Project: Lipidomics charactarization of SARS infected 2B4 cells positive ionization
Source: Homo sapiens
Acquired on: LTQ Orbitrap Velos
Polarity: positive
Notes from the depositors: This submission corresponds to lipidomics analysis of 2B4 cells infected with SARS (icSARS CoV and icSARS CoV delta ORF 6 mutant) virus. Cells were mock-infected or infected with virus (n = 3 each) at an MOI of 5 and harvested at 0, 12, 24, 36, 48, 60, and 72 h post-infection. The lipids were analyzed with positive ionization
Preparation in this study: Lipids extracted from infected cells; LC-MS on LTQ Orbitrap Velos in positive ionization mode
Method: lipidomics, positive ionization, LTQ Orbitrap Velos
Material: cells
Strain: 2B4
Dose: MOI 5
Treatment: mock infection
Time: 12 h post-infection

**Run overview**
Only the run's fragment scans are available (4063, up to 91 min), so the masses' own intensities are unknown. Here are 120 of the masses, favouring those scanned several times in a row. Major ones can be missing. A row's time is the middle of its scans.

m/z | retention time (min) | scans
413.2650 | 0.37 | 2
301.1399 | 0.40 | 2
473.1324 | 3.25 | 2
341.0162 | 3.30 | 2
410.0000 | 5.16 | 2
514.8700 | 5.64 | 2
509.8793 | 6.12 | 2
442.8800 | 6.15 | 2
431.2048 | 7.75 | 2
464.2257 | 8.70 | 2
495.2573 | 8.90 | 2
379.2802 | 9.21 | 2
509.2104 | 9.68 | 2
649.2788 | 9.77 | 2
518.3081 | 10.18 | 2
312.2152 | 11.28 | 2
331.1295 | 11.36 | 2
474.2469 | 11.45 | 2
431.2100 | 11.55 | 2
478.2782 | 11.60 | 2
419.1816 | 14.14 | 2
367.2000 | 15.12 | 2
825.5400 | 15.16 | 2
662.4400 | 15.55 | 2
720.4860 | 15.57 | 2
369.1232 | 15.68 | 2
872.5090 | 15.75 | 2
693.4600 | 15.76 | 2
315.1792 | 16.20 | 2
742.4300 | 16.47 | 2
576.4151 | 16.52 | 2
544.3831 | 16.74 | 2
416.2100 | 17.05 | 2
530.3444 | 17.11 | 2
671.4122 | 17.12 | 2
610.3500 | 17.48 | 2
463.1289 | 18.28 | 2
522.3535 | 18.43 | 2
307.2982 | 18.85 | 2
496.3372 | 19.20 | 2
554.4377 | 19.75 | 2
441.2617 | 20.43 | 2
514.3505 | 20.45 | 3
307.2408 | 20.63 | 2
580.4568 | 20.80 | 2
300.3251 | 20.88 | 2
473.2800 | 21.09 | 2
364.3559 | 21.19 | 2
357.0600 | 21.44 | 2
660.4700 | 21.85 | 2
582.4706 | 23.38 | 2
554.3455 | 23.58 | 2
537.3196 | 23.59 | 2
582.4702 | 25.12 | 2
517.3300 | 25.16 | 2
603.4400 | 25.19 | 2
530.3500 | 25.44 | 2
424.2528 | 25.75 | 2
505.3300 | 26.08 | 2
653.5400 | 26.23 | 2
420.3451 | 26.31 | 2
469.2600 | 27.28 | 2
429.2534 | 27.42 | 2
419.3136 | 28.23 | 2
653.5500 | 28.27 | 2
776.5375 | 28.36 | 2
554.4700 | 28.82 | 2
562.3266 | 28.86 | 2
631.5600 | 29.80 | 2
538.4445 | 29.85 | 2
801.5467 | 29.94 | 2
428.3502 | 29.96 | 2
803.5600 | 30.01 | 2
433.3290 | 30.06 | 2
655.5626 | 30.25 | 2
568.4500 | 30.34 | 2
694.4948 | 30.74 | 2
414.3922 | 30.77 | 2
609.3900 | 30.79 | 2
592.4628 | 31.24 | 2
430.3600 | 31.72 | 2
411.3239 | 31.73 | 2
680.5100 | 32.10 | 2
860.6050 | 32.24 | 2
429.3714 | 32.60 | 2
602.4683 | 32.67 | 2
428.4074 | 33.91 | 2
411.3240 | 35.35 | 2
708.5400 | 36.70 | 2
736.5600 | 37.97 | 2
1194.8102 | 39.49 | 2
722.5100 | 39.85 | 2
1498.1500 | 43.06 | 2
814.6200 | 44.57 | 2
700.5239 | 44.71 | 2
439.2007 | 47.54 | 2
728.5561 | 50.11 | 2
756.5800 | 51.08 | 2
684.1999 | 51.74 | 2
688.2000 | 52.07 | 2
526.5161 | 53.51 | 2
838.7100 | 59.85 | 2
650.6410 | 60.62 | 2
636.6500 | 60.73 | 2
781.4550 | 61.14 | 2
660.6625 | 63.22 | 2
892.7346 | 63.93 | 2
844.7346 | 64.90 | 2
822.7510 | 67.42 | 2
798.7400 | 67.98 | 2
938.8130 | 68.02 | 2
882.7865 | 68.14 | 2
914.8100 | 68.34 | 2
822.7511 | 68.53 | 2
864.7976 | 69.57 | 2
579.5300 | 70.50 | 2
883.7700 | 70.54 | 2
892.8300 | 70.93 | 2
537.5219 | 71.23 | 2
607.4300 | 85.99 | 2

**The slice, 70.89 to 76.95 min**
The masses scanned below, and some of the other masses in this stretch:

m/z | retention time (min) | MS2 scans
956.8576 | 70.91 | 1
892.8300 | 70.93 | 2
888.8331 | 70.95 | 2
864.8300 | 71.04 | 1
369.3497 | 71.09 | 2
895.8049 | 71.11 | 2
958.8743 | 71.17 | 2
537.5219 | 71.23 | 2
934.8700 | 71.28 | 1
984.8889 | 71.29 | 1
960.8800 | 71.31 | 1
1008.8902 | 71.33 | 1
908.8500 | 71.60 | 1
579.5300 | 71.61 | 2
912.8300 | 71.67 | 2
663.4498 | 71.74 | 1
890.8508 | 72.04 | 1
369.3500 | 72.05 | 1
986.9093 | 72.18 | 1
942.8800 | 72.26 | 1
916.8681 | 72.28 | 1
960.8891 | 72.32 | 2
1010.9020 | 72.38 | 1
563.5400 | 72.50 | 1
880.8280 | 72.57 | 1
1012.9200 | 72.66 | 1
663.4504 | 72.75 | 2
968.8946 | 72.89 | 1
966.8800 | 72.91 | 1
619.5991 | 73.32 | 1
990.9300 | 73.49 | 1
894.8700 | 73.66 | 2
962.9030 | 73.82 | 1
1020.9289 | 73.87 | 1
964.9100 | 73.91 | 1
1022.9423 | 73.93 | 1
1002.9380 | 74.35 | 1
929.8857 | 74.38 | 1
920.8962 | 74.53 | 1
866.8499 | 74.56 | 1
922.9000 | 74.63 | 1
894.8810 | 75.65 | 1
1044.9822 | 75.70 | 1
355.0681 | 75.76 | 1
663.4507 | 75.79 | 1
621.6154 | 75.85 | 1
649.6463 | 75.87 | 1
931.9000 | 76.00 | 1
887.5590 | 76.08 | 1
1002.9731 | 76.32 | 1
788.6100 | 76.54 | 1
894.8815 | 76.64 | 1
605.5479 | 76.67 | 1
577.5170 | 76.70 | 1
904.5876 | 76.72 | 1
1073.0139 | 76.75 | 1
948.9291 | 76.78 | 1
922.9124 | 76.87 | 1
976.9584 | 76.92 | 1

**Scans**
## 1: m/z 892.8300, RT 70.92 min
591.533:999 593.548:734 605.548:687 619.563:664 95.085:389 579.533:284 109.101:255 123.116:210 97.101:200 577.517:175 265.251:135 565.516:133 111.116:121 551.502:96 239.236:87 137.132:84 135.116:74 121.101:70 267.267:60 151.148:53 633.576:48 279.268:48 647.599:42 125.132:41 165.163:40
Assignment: Level 3: TG 53:1 | C56H106O6 | [M+NH4]+.

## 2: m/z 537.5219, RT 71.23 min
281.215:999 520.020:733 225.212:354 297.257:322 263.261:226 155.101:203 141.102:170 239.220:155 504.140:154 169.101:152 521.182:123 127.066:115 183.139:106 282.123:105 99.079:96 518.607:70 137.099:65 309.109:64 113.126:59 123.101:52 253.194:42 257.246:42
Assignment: Low-mass fragments fit 169.101 C13H13+, 141.102 C7H13N2O+. No confident formula. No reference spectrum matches.

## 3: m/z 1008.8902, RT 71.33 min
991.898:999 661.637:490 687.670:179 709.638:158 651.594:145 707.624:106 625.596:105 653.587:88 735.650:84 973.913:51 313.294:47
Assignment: Tentative composition C65H118NO6+.

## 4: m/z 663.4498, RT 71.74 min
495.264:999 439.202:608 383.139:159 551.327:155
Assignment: Likely Tris(2,4-di-tert-butylphenyl)phosphate, CC(C)(C)c1ccc(OP(=O)(Oc2ccc(C(C)(C)C)cc2C(C)(C)C)Oc2ccc(C(C)(C)C)cc2C(C)(C)C)c(C(C)(C)C)c1 or a close isomer (C42H63O4P, [M+H]+). (p = 0.83).
Candidates for C42H63O4P [M+H]+, with the chance of each:
0.43 Tris(2,4-di-tert-butylphenyl)phosphate, CC(C)(C)c1ccc(OP(=O)(Oc2ccc(C(C)(C)C)cc2C(C)(C)C)Oc2ccc(C(C)(C)C)cc2C(C)(C)C)c(C(C)(C)C)c1
0.03 tris(3,5-ditert-butylphenyl) phosphate, CC(C)(C)c1cc(OP(=O)(Oc2cc(C(C)(C)C)cc(C(C)(C)C)c2)Oc2cc(C(C)(C)C)cc(C(C)(C)C)c2)cc(C(C)(C)C)c1
0.54 something else

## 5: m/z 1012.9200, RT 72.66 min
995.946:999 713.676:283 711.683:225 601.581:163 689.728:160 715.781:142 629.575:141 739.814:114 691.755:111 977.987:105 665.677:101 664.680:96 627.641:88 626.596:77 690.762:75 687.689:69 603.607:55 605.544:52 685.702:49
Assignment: Tentative composition C65H122NO6+.

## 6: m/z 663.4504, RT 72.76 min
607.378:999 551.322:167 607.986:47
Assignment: Composition C42H64O4P+; not identified further. A better scan would help confirm this. Some main peaks are unassigned, so the spectrum may be mixed.

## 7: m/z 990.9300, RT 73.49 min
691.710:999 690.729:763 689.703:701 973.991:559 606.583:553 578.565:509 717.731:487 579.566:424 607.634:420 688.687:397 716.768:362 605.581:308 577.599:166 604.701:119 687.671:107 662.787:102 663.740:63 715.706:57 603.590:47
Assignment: Tentative composition C63H122NO6+. The selected precursor is its M+2 isotope peak.

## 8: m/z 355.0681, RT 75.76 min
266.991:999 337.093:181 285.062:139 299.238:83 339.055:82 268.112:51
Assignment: Likely siloxane background ion. A better scan would help confirm this. (p = 0.93)

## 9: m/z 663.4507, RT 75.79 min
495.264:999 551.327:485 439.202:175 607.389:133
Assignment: Mass differences fit C4H8 to 607.389. Likely Tris(2,4-di-tert-butylphenyl)phosphate, CC(C)(C)c1ccc(OP(=O)(Oc2ccc(C(C)(C)C)cc2C(C)(C)C)Oc2ccc(C(C)(C)C)cc2C(C)(C)C)c(C(C)(C)C)c1 or a close isomer (C42H63O4P, [M+H]+). (p = 0.75).
Candidates for C42H63O4P [M+H]+, with the chance of each:
0.43 Tris(2,4-di-tert-butylphenyl)phosphate, CC(C)(C)c1ccc(OP(=O)(Oc2ccc(C(C)(C)C)cc2C(C)(C)C)Oc2ccc(C(C)(C)C)cc2C(C)(C)C)c(C(C)(C)C)c1
0.04 tris(3,5-ditert-butylphenyl) phosphate, CC(C)(C)c1cc(OP(=O)(Oc2cc(C(C)(C)C)cc(C(C)(C)C)c2)Oc2cc(C(C)(C)C)cc(C(C)(C)C)c2)cc(C(C)(C)C)c1
0.53 something else

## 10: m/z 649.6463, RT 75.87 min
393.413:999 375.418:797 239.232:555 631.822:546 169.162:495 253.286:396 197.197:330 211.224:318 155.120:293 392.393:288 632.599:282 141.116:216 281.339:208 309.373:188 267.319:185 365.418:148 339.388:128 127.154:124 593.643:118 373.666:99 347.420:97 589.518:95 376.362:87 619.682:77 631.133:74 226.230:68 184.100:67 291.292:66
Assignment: Tentative composition C43H85O3+. A better scan would help confirm this. Some main peaks are unassigned, so the spectrum may be mixed.

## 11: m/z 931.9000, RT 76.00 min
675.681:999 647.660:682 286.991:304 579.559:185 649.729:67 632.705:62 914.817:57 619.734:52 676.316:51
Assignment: Tentative composition C61H119O5+. A better scan would help confirm this.

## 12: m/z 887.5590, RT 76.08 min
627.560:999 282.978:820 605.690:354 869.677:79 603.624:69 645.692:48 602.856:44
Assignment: Probably PI 38:4, C47H83O13P, as [M+H]+. A better scan would help confirm this. (p = 0.77)

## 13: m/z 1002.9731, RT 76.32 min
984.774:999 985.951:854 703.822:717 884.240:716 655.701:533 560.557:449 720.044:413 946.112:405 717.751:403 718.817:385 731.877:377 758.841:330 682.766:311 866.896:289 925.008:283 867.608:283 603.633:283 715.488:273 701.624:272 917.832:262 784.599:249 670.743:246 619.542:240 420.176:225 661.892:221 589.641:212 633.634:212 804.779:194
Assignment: Tentative composition C65H128NO5+. A better scan would help confirm this.

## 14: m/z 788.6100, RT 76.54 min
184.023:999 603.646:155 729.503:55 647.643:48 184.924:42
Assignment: A weak lead: PC 36:1, C44H86NO8P, [M+H]+. A better scan would help confirm this. (p = 0.65)

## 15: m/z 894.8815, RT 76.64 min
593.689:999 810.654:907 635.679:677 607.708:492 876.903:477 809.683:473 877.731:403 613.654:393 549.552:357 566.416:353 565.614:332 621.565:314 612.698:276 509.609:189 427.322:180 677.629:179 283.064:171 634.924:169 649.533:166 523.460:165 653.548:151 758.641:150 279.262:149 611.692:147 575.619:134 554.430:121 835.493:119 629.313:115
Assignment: Tentative composition C57H116NO5+. A better scan would help confirm this.

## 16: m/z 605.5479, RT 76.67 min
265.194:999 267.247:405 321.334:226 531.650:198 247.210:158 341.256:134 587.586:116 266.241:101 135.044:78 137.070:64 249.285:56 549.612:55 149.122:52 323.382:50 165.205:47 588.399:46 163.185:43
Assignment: Composition C39H73O4+; not identified further. A better scan would help confirm this.

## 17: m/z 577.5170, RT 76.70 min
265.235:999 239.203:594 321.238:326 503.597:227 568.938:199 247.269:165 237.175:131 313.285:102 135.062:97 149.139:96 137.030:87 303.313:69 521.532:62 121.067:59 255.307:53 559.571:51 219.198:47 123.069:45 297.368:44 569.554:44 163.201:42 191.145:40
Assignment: Composition C37H69O4+; not identified further. A better scan would help confirm this.

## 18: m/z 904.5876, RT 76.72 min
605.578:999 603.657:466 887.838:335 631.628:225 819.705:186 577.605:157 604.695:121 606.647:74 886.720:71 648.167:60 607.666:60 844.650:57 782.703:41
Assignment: A weak lead: PI 38:4, C47H83O13P, [M+NH4]+.

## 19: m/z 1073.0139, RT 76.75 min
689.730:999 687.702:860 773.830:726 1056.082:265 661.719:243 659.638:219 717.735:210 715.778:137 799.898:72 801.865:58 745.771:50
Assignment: Tentative composition C69H134NO6+. A better scan would help confirm this.

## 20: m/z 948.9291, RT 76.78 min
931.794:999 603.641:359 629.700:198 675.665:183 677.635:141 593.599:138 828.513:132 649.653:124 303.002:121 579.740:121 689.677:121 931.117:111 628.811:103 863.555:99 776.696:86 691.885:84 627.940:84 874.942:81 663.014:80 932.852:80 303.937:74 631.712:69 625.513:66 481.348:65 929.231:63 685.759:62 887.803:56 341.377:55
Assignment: Tentative composition C61H122NO5+.

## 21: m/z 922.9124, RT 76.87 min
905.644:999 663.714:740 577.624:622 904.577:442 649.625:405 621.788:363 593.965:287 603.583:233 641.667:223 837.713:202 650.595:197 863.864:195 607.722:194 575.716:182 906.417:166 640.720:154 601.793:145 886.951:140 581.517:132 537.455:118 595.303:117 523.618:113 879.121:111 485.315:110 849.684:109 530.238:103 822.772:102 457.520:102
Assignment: Tentative composition C59H120NO5+. A better scan would help confirm this.

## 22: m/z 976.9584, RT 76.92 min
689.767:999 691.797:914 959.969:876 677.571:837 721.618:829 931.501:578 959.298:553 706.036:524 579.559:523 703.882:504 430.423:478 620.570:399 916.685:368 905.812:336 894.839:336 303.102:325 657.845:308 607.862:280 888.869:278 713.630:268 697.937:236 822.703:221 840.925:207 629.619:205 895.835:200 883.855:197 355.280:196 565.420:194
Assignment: Tentative composition C63H126NO5+. A better scan would help confirm this.

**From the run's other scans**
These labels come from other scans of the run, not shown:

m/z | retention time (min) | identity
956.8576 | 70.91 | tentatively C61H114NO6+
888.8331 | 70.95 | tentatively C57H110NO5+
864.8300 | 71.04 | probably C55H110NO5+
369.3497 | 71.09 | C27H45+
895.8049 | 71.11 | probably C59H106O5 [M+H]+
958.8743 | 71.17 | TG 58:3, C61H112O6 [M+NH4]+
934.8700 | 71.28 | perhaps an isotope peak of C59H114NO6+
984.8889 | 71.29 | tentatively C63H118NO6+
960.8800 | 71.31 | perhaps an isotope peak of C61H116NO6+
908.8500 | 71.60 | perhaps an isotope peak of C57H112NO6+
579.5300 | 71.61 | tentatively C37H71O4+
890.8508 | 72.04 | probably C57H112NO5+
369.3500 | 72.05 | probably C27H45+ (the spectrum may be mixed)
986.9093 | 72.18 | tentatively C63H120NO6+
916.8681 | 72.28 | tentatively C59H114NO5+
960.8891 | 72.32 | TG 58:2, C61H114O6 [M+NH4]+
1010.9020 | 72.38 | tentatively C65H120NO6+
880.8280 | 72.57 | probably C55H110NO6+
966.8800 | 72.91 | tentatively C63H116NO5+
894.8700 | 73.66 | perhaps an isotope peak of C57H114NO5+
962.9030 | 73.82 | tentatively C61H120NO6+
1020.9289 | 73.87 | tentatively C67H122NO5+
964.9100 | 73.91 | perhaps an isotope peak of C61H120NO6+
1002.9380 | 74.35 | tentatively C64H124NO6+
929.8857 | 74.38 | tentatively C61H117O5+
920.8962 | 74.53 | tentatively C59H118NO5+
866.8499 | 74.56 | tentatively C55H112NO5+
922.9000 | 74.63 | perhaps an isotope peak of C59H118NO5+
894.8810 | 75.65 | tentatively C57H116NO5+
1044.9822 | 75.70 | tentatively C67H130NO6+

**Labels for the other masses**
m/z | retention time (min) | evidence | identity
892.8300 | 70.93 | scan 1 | TG 53:1, C56H106O6 [M+NH4]+
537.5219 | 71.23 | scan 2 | no label
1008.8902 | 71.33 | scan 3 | tentatively C65H118NO6+
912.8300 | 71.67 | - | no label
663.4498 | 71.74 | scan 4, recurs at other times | likely Tris(2,4-di-tert-butylphenyl)phosphate or an isomer, C42H63O4P [M+H]+, usually a lab contaminant (perhaps background, or a peak's tail)
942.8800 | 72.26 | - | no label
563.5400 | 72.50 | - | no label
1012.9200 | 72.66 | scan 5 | tentatively C65H122NO6+
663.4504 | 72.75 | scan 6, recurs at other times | probably C42H64O4P+ (the spectrum may be mixed) (perhaps background, or a peak's tail)
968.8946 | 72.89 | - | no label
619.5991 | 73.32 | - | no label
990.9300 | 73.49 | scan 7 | perhaps an isotope peak of C63H122NO6+
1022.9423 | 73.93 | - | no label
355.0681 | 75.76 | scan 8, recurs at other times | probably a siloxane background ion (perhaps background, or a peak's tail)
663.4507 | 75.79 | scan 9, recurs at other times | likely Tris(2,4-di-tert-butylphenyl)phosphate or an isomer, C42H63O4P [M+H]+, usually a lab contaminant (perhaps background, or a peak's tail)
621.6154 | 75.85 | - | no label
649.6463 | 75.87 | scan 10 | tentatively C43H85O3+ (the spectrum may be mixed)
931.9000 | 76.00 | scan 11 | tentatively C61H119O5+
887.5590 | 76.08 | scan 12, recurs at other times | likely PI 38:4, C47H83O13P [M+H]+ (perhaps background, or a peak's tail)
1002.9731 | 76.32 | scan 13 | tentatively C65H128NO5+
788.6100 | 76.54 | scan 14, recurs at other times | tentatively PC 36:1, C44H86NO8P [M+H]+ (perhaps background, or a peak's tail)
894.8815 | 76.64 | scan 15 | tentatively C57H116NO5+
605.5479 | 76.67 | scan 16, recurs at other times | probably C39H73O4+ (perhaps background, or a peak's tail)
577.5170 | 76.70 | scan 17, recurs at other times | probably C37H69O4+ (perhaps background, or a peak's tail)
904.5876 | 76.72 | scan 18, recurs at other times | tentatively PI 38:4, C47H83O13P [M+NH4]+ (perhaps background, or a peak's tail)
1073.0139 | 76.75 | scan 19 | tentatively C69H134NO6+
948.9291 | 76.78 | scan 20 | tentatively C61H122NO5+
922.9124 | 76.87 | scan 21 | tentatively C59H120NO5+
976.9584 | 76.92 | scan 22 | tentatively C63H126NO5+